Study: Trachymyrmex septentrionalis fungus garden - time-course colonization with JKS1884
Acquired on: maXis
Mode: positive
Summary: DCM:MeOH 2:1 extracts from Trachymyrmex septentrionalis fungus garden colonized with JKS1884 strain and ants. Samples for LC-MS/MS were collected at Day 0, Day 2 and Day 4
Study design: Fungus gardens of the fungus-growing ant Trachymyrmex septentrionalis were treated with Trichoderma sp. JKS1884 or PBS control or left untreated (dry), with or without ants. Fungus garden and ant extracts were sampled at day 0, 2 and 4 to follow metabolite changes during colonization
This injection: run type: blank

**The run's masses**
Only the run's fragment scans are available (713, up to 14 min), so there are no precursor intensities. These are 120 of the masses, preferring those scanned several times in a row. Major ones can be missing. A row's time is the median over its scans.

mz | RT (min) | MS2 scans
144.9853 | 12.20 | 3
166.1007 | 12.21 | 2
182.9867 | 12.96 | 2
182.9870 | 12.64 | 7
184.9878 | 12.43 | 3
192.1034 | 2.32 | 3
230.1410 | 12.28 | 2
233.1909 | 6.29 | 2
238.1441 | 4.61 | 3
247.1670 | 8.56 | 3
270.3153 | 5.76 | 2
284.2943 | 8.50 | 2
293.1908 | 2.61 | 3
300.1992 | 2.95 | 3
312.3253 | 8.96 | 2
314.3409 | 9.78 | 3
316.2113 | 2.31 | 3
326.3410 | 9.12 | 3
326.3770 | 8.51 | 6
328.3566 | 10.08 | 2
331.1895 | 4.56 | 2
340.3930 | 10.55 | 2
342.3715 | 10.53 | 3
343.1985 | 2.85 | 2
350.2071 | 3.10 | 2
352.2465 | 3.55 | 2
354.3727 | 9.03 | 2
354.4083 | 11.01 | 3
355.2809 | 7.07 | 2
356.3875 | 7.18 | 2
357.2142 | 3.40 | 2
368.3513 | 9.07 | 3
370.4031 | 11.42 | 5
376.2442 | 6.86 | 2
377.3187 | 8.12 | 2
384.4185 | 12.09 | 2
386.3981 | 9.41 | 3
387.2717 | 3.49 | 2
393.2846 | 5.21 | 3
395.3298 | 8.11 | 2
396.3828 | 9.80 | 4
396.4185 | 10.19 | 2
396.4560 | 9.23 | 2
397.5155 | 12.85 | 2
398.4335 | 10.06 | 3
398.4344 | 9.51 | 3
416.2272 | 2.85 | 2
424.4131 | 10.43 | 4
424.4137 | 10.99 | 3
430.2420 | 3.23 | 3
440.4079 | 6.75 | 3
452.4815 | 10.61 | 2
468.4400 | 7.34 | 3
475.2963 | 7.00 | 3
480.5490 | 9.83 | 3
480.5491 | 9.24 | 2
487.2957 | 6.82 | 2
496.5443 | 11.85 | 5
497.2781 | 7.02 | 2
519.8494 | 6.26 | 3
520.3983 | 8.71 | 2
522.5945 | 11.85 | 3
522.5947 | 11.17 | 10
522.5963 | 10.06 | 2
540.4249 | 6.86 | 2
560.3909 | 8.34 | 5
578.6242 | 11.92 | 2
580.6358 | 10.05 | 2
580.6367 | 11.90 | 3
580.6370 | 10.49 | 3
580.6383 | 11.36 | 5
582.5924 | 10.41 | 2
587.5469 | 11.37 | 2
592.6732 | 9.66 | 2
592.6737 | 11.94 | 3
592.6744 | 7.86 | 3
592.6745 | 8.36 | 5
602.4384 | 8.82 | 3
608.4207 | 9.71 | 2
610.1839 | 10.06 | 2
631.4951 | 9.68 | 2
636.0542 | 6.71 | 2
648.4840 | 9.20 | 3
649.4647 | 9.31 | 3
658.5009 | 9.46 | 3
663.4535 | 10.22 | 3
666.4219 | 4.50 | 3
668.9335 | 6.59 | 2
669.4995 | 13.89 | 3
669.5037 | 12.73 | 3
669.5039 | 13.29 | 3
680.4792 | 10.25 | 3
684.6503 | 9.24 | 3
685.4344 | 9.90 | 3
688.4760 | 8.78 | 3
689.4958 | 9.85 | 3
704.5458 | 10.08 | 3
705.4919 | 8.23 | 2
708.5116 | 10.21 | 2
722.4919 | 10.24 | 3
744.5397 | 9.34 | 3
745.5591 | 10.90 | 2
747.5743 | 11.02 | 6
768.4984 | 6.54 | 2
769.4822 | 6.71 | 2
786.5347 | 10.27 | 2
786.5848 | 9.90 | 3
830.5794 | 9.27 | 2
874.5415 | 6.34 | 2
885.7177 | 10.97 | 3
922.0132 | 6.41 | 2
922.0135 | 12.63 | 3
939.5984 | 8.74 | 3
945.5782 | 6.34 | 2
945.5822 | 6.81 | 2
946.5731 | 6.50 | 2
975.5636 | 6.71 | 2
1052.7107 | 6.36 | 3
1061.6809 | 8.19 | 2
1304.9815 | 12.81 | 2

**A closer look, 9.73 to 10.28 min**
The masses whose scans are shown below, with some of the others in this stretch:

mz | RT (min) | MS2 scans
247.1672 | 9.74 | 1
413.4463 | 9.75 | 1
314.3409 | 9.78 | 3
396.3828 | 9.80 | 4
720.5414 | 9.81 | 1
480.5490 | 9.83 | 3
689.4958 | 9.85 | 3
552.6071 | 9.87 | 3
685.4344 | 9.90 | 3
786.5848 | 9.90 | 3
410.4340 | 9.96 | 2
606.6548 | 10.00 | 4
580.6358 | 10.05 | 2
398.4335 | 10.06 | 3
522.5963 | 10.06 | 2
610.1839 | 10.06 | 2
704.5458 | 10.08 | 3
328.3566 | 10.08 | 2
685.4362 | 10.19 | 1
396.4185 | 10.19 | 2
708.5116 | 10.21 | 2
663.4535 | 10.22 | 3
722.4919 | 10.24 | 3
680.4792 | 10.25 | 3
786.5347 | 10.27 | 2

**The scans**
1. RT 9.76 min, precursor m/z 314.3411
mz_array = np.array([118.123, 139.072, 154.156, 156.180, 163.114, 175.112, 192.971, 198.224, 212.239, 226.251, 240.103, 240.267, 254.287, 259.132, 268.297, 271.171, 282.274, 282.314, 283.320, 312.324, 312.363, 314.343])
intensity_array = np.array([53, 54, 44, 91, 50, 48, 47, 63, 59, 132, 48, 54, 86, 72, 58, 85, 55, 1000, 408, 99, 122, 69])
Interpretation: Ion formula probably C20H44NO+. A better scan would help confirm this.

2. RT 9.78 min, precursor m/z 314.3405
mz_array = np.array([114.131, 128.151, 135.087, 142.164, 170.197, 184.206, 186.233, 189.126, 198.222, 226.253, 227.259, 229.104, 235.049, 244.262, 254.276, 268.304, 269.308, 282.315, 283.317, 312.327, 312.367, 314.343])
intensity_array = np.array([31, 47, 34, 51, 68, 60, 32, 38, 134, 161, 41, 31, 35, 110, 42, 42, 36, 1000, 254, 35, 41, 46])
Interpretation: Ion formula probably C20H44NO+. A better scan would help confirm this.
Peaks: 184.206 C12H26N+; 198.222 C13H28N+; 226.253 C15H32N+ (C5H12O lost); 282.315 C19H40N+ (CH4O lost); 314.343 C20H44NO+ (precursor)

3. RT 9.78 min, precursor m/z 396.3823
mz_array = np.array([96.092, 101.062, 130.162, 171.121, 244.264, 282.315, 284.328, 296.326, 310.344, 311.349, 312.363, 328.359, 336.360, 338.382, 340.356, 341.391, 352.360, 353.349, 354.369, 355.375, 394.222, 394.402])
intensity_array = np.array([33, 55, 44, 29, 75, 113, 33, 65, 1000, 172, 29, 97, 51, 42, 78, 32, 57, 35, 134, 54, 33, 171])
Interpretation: Ion formula probably C25H50NO2+. A better scan would help confirm this.

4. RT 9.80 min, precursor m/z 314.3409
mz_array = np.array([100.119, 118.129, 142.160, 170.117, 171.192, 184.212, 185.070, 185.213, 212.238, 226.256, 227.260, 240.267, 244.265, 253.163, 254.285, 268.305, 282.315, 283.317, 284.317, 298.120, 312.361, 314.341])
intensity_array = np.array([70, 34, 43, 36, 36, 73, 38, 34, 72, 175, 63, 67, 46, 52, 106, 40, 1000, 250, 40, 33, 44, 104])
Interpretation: Ion formula probably C20H44NO+. A better scan would help confirm this.

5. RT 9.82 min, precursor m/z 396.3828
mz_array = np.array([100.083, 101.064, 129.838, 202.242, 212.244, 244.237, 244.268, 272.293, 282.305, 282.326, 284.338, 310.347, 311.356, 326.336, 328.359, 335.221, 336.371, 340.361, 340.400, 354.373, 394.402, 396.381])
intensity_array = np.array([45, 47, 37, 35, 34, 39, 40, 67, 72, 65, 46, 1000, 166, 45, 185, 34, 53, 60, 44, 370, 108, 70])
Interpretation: Ion formula probably C25H50NO2+. A better scan would help confirm this.
Peaks: 310.347 C21H44N+ (C4H6O2 lost); 328.359 C21H46NO+ (C4H4O lost); 340.361 C22H46NO+ (C3H4O lost); 354.373 C23H48NO+ (C2H2O lost)

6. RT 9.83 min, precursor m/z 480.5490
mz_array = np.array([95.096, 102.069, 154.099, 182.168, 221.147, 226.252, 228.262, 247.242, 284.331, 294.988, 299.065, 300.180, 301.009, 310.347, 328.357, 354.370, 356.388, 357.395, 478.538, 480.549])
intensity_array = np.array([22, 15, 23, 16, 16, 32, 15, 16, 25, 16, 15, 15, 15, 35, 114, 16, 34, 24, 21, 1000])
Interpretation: Ion formula probably C33H70N+.

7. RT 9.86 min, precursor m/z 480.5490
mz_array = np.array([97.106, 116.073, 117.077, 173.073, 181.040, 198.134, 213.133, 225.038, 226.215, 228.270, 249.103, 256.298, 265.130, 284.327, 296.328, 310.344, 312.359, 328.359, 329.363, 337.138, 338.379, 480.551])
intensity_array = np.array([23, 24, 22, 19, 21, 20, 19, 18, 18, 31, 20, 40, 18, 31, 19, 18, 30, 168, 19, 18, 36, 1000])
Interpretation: Ion formula probably C33H70N+.

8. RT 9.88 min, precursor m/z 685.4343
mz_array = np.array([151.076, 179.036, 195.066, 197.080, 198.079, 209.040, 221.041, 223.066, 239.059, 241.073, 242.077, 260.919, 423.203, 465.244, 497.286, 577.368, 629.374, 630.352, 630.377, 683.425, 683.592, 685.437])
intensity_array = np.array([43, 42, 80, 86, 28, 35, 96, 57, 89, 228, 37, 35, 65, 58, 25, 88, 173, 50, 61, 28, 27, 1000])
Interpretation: Ion formula C42H63NaO4P+; adduct and structure open. This ion alone may not settle the call.

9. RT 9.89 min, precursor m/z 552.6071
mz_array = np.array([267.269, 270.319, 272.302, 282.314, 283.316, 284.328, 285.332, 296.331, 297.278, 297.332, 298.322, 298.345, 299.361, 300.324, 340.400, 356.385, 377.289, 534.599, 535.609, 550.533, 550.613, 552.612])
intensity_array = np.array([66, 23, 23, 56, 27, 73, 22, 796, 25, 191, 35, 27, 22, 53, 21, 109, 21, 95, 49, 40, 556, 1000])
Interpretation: Ion formula probably C37H78NO+.
Peaks: 267.269 C18H35O+; 296.331 C20H42N+; 534.599 C37H76N+ (H2O lost); 552.612 C37H78NO+ (precursor)

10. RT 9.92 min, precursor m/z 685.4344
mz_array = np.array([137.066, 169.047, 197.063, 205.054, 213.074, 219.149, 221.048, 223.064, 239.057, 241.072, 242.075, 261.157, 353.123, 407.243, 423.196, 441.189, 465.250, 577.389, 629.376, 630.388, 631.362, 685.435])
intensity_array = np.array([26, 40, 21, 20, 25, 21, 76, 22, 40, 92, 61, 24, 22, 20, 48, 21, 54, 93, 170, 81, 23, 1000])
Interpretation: Ion formula C42H63NaO4P+; adduct and structure open. This ion alone may not settle the call.

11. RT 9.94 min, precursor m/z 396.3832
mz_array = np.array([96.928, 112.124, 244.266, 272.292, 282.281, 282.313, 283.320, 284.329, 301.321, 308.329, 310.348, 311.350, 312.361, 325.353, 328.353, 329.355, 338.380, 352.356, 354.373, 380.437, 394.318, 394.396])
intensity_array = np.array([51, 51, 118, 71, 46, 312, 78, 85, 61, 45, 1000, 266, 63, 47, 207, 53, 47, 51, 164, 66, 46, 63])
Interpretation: Ion formula probably C25H50NO2+. A better scan would help confirm this.
Peaks: 282.281 C18H36NO+; 310.348 C21H44N+ (C4H6O2 lost); 338.380 C23H48N+ (C2H2O2 lost); 354.373 C23H48NO+ (C2H2O lost)

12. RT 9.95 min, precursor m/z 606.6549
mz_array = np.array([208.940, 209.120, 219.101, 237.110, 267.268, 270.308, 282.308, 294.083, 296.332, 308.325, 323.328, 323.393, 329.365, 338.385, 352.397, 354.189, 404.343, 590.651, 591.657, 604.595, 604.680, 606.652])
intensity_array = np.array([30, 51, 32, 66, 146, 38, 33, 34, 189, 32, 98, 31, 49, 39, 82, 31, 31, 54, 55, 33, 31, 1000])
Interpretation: Reads as siloxane background ion. A better scan would help confirm this.

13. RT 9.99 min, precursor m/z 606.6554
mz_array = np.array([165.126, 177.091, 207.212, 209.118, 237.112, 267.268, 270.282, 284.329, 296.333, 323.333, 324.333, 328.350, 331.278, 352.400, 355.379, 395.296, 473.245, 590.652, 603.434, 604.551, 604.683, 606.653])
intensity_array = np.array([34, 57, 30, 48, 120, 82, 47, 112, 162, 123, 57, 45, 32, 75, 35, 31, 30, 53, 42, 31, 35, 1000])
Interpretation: Reads as siloxane background ion. A better scan would help confirm this.

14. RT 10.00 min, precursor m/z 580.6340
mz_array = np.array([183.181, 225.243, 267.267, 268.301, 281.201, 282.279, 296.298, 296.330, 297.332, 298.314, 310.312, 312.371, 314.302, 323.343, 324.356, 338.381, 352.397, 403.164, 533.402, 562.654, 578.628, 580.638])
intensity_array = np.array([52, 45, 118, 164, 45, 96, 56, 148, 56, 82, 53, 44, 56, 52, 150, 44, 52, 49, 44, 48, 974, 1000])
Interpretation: Ion formula probably C39H82NO+. A better scan would help confirm this.

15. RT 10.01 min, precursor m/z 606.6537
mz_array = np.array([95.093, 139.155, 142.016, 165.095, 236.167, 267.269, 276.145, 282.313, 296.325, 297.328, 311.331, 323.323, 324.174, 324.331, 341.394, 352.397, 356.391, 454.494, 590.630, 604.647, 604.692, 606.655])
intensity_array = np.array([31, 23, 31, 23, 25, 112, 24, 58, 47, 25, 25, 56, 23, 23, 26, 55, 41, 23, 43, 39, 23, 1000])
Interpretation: Reads as siloxane background ion. A better scan would help confirm this.

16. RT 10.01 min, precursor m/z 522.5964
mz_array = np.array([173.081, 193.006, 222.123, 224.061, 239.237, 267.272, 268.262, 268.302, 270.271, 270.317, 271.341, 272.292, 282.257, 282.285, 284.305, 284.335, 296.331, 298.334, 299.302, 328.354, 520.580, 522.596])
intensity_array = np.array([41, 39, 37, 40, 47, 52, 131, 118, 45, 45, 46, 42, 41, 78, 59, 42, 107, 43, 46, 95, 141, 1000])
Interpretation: Ion formula C36H76N+; adduct and structure open.

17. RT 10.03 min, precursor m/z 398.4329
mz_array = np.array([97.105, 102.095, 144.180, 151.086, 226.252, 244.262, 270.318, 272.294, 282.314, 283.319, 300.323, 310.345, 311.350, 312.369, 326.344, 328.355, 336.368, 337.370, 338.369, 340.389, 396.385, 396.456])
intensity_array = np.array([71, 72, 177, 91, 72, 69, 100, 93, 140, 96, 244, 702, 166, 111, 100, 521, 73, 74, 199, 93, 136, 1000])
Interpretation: Ion formula probably C26H56NO+. A better scan would help confirm this.

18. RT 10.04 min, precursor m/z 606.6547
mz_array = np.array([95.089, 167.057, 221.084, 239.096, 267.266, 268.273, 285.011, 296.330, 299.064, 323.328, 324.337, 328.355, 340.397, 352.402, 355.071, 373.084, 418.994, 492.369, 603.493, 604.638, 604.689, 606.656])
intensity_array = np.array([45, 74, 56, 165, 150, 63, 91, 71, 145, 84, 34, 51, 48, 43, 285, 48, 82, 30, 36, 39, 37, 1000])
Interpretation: Reads as siloxane background ion. A better scan would help confirm this.

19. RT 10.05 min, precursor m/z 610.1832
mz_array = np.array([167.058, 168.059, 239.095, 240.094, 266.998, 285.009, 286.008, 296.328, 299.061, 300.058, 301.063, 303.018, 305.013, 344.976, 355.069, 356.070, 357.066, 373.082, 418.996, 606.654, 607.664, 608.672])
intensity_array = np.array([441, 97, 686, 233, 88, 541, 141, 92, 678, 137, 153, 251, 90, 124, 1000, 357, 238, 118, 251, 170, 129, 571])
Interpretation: Reads as siloxane background ion. A better scan would help confirm this.

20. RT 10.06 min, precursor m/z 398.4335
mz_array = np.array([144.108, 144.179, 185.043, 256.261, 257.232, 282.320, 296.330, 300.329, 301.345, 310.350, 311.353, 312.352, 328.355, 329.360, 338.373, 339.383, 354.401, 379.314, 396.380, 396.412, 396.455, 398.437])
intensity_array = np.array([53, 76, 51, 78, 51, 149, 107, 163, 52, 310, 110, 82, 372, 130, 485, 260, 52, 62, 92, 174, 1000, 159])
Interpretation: Ion formula probably C26H56NO+. A better scan would help confirm this.

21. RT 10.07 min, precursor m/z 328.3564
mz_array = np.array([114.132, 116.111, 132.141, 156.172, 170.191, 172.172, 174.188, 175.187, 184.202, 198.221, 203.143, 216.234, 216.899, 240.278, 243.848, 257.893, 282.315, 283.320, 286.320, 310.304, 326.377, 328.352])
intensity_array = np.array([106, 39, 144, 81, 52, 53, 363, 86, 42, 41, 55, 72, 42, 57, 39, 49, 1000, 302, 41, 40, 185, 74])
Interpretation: Ion formula C21H46NO+; adduct and structure open. A better scan would help confirm this.

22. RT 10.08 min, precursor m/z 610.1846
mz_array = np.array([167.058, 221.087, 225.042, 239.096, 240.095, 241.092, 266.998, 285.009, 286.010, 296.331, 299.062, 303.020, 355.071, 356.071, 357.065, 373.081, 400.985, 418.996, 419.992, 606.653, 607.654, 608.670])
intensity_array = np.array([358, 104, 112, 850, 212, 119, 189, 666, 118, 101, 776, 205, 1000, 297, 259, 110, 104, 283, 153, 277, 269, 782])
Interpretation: Reads as siloxane background ion. A better scan would help confirm this.

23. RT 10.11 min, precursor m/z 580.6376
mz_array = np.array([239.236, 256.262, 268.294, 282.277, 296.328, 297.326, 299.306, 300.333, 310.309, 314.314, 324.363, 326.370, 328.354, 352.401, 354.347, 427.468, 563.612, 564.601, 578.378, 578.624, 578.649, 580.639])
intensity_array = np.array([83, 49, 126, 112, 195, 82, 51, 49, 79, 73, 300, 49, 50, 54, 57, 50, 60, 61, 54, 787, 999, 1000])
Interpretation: Ion formula probably C39H82NO+.

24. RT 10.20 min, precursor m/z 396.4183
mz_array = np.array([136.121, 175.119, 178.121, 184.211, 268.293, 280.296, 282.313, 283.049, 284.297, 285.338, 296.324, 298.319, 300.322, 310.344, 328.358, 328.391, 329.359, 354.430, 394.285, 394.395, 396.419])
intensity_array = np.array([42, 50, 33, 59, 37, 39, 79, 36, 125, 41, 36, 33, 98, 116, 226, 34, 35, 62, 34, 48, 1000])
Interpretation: Ion formula probably C26H54NO+.

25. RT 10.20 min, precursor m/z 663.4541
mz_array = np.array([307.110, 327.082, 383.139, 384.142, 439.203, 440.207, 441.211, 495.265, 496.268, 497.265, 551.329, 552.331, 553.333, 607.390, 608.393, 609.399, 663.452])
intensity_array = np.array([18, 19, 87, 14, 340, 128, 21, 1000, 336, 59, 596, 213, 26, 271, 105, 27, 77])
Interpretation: Ion formula probably C42H64O4P+. This ion alone may not settle the call.

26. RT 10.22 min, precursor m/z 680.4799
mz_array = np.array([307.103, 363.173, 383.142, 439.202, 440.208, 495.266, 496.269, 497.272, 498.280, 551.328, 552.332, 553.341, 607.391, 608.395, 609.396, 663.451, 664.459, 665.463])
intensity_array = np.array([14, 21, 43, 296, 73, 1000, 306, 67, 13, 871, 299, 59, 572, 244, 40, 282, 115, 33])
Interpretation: Likely Tris(2,4-di-tert-butylphenyl)phosphate, CC(C)(C)c1ccc(OP(=O)(Oc2ccc(C(C)(C)C)cc2C(C)(C)C)Oc2ccc(C(C)(C)C)cc2C(C)(C)C)c(C(C)(C)C)c1 (C42H63O4P, [M+NH4]+). Likely class: Organic phosphoric acids and derivatives.
Peaks: 383.142 C22H24O4P+; 495.266 C30H40O4P+; 551.328 C34H48O4P+; 607.391 C38H56O4P+ (C4H11N lost)
Structure candidates for C42H63O4P [M+NH4]+, most likely first: Tris(2,4-di-tert-butylphenyl)phosphate, CC(C)(C)c1ccc(OP(=O)(Oc2ccc(C(C)(C)C)cc2C(C)(C)C)Oc2ccc(C(C)(C)C)cc2C(C)(C)C)c(C(C)(C)C)c1, p=80%; none of these, p=20%

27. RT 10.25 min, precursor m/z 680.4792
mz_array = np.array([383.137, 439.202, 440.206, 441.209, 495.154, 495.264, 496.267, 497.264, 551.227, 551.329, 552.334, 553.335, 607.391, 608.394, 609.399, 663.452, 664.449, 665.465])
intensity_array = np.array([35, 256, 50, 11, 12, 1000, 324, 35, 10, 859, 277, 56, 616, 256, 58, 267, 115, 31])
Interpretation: Ion formula probably C42H67NO4P+.

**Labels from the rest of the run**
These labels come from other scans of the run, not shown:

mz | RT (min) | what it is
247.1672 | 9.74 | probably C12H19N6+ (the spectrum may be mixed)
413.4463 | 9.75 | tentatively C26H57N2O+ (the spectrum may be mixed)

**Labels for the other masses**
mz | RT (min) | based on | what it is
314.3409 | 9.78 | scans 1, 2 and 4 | tentatively C20H44NO+
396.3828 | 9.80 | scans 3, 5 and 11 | tentatively C25H50NO2+
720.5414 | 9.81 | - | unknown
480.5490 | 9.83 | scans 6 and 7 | tentatively C33H70N+
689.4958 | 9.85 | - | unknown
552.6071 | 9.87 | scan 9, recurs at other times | tentatively C37H78NO+ (perhaps background, or a peak's tail)
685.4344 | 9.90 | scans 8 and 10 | probably C42H63NaO4P+
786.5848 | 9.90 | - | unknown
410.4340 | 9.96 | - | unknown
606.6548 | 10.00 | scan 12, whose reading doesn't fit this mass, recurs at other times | unknown (perhaps background, or a peak's tail)
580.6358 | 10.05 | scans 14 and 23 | tentatively C39H82NO+
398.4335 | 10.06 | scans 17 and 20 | tentatively C26H56NO+
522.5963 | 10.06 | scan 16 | probably C36H76N+
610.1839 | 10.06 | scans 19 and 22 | probably a siloxane background ion
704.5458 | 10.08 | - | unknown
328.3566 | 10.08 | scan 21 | probably C21H46NO+
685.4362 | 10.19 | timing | probably [M+Na]+ of the molecule that gives 680.4792 (likely Tris(2,4-di-tert-butylphenyl)phosphate), usually a lab contaminant
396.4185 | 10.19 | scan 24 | tentatively C26H54NO+
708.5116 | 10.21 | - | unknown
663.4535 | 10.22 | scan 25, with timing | probably [M+H]+ of the molecule that gives 680.4792 (likely Tris(2,4-di-tert-butylphenyl)phosphate), usually a lab contaminant
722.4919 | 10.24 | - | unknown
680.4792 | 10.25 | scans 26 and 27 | likely Tris(2,4-di-tert-butylphenyl)phosphate, C42H63O4P [M+NH4]+, usually a lab contaminant
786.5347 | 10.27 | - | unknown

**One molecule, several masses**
- At 10.25 min, 3 masses probably come from one molecule, likely Tris(2,4-di-tert-butylphenyl)phosphate (C42H63O4P), usually a lab contaminant: 680.4792 [M+NH4]+, 663.4535 [M+H]+ and 685.4362 [M+Na]+.